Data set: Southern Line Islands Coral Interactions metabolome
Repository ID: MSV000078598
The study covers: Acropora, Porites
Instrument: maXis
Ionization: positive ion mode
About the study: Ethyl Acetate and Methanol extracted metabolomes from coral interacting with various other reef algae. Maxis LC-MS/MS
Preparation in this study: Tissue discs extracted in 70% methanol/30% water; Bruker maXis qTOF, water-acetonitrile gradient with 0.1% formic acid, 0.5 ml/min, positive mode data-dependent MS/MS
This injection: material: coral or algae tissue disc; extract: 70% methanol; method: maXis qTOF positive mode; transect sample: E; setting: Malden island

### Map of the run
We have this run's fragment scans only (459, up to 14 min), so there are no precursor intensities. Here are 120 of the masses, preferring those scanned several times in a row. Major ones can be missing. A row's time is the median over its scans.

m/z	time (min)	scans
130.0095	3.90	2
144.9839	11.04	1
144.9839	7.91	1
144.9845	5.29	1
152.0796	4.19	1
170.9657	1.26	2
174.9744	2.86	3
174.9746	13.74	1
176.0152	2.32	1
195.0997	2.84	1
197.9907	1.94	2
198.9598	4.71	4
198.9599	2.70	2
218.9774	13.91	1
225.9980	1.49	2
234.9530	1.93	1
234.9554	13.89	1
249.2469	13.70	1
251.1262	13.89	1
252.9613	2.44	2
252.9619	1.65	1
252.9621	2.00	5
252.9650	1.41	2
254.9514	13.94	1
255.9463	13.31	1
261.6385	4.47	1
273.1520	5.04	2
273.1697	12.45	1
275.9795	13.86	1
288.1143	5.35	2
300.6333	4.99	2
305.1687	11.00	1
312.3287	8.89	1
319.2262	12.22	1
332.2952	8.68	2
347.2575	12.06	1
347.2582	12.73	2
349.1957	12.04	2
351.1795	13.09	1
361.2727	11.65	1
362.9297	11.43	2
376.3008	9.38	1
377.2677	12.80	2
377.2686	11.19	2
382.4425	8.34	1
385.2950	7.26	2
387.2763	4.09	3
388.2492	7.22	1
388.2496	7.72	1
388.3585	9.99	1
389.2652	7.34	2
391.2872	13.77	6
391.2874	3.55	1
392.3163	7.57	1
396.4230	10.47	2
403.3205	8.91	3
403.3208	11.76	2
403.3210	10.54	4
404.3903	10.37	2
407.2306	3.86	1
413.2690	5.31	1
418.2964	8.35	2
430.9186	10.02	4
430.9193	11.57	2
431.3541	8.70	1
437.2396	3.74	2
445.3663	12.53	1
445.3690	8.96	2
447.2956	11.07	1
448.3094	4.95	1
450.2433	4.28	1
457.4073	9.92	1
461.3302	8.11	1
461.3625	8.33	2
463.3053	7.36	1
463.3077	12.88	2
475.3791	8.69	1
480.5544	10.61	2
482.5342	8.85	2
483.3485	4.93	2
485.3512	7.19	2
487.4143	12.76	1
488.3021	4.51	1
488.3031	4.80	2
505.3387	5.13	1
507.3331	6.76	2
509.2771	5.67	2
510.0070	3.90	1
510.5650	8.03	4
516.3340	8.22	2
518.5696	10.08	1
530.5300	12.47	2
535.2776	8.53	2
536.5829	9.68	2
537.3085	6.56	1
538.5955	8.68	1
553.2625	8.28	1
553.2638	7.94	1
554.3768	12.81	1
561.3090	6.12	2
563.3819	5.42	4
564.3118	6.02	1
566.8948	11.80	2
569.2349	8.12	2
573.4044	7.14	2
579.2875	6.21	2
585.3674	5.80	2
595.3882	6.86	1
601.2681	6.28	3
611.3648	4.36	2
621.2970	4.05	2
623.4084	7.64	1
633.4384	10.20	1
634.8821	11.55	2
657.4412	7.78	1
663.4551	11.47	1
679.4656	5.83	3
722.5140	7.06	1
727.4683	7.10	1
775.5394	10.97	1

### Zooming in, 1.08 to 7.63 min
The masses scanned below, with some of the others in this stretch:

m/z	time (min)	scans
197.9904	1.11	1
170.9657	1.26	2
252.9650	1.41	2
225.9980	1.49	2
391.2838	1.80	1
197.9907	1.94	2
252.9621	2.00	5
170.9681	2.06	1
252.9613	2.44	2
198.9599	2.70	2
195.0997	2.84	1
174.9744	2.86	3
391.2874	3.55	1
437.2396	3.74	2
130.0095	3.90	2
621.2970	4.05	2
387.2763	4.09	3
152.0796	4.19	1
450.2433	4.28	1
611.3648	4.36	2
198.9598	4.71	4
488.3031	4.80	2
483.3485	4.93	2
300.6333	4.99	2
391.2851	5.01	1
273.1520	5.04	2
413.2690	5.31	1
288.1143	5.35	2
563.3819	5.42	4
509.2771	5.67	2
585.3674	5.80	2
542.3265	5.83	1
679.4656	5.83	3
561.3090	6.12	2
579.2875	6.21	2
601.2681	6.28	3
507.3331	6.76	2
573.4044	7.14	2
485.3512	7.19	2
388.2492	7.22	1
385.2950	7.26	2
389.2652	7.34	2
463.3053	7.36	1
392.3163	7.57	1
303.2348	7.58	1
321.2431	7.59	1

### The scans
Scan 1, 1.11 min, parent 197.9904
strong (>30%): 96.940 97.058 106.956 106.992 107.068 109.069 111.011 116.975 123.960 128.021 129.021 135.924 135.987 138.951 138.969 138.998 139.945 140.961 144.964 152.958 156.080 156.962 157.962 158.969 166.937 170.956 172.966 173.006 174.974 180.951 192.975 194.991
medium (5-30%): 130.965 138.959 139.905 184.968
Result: Reads as inorganic or metal-containing ion. A better scan would help confirm this.

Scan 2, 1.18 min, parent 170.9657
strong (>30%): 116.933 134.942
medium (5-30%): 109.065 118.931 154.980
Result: Reads as inorganic or metal-containing ion. A better scan would help confirm this.

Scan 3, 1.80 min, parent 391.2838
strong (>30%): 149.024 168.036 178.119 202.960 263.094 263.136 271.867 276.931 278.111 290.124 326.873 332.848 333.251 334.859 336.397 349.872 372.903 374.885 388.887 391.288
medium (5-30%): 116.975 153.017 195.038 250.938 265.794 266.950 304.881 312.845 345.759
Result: Ion formula probably C24H39O4+. A better scan would help confirm this. Much of the strong signal is not assigned to this ion.

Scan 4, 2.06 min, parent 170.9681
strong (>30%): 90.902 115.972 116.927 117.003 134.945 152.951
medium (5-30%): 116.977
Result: Reads as inorganic or metal-containing ion. A better scan would help confirm this.

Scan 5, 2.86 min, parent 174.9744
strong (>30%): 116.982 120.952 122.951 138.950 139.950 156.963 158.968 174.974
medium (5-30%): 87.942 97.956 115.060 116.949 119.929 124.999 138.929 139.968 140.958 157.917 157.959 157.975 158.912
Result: Reads as inorganic or metal-containing ion. A better scan would help confirm this.

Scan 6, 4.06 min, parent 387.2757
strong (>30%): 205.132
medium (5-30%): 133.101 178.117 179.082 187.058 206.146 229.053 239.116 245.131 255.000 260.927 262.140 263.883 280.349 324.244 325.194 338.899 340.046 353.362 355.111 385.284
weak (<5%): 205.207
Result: Composition C20H36N4NaO2+; not identified further. A better scan would help confirm this.
Peaks: 133.101 C10H13+; 187.058 C7H8N4NaO+; 324.244 C19H31N3Na+ (loss of CH5NO2)

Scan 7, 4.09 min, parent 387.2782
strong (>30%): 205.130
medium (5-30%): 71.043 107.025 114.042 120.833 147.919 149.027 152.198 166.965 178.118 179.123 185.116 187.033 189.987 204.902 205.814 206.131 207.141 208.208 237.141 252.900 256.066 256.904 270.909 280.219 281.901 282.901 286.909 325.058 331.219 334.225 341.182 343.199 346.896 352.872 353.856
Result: Composition C20H36N4NaO2+; not identified further. A better scan would help confirm this.
Peaks: 107.025 C5H3N2O+; 205.130 C10H18N2NaO+; 208.208 C14H26N+

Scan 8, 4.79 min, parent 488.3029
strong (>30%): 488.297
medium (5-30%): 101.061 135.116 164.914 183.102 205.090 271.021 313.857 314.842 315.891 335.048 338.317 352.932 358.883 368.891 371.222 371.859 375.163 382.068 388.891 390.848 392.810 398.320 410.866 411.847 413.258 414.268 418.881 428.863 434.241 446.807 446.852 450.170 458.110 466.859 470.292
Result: Ion formula probably C26H43NNaO6+. Another ion of the same compound would help confirm this.

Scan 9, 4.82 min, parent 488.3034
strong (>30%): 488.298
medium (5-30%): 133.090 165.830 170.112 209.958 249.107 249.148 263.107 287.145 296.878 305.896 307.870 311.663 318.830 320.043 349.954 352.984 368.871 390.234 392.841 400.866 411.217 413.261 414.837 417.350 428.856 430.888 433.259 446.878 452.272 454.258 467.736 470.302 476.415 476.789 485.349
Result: Ion formula probably C26H43NNaO6+. Another ion of the same compound would help confirm this.

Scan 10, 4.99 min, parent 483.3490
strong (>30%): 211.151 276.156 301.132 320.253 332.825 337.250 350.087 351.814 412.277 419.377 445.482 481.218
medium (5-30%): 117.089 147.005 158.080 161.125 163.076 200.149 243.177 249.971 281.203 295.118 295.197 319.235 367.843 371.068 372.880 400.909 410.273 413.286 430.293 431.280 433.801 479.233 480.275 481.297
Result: Ion formula probably C26H47N2O6+. A better scan would help confirm this. Much of the strong signal is not assigned to this ion.

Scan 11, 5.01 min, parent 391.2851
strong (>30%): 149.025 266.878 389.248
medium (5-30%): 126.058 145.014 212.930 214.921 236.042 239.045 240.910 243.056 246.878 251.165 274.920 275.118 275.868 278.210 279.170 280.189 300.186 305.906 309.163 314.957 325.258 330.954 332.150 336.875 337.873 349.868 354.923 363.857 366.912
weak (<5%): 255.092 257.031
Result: Ion formula probably C24H39O4+. Much of the strong signal is not assigned to this ion.

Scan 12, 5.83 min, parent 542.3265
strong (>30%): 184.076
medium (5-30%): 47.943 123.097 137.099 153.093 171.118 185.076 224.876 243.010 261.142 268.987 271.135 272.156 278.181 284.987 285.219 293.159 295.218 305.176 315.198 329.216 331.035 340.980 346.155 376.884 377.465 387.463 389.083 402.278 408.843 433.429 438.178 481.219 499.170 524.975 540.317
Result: Ion formula probably C28H49NO7P+.

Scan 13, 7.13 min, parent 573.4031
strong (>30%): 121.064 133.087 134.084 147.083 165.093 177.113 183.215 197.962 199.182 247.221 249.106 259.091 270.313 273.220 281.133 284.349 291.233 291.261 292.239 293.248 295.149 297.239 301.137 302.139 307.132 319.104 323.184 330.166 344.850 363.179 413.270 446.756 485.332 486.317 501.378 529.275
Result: Ion formula probably C31H57O9+. Another ion of the same compound would help confirm this.

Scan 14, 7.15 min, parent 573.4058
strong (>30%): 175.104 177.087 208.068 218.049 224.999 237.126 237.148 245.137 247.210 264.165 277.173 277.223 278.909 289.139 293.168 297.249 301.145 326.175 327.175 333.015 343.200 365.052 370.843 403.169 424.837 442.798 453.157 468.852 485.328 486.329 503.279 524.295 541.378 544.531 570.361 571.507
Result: Ion formula probably C31H57O9+. Another ion of the same compound would help confirm this. Much of the strong signal is not assigned to this ion.

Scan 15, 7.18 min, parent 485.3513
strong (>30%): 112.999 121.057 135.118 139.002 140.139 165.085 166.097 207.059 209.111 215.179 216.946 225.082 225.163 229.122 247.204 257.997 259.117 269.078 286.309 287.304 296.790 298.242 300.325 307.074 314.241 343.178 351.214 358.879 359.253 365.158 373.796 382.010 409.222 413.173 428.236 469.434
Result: Ion formula probably C27H49O7+. Another ion of the same compound would help confirm this. Much of the strong signal is not assigned to this ion.

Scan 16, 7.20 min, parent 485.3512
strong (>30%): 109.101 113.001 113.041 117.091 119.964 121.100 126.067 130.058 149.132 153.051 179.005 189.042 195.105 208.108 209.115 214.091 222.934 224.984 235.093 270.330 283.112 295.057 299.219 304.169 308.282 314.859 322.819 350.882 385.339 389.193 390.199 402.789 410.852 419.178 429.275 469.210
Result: Ion formula probably C27H49O7+. Another ion of the same compound would help confirm this. Much of the strong signal is not assigned to this ion.

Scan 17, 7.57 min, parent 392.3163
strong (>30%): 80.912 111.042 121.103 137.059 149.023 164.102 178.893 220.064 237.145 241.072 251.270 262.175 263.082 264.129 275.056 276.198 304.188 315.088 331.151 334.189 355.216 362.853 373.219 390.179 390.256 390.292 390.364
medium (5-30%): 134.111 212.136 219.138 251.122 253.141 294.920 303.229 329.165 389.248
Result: Ion formula probably C24H42NO3+. Much of the strong signal is not assigned to this ion.

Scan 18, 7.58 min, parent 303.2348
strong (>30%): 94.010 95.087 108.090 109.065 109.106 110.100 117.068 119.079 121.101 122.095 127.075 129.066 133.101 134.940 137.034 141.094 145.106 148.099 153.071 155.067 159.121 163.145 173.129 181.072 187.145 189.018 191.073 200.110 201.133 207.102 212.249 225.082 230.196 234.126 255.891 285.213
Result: Ion formula probably C20H31O2+. A better scan would help confirm this. Much of the strong signal is not assigned to this ion.

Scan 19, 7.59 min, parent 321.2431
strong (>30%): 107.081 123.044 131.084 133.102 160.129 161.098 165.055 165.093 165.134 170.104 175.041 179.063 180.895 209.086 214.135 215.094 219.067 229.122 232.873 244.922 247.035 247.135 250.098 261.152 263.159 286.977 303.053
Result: Ion formula probably C20H33O3+. Much of the strong signal is not assigned to this ion.

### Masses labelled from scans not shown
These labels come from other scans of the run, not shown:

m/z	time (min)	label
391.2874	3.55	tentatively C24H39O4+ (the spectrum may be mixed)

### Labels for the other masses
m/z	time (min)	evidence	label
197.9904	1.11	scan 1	probably an inorganic or metal-containing ion
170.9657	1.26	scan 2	probably an inorganic or metal-containing ion
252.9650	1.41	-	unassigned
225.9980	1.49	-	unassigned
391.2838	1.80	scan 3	tentatively C24H39O4+ (the spectrum may be mixed)
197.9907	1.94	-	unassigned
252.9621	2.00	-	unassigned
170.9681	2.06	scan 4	probably an inorganic or metal-containing ion
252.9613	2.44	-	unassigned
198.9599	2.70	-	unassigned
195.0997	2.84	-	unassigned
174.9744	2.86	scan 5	probably an inorganic or metal-containing ion
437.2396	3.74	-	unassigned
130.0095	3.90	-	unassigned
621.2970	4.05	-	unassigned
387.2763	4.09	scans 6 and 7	probably C20H36N4NaO2+
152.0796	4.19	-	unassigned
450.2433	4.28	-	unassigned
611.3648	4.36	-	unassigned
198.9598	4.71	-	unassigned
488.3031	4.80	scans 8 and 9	tentatively C26H43NNaO6+
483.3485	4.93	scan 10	tentatively C26H47N2O6+ (the spectrum may be mixed)
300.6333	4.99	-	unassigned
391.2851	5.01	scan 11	tentatively C24H39O4+ (the spectrum may be mixed)
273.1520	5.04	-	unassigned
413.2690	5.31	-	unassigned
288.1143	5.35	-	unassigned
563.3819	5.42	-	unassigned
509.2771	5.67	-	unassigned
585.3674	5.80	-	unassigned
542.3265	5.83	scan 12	tentatively C28H49NO7P+
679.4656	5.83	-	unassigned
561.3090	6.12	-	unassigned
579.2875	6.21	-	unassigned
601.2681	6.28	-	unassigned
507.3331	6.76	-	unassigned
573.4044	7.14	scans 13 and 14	tentatively C31H57O9+
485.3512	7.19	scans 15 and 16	tentatively C27H49O7+ (the spectrum may be mixed)
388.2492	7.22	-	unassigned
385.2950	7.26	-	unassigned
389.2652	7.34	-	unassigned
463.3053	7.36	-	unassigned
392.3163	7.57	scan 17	tentatively C24H42NO3+ (the spectrum may be mixed)
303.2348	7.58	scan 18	tentatively C20H31O2+ (the spectrum may be mixed)
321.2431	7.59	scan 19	tentatively C20H33O3+ (the spectrum may be mixed)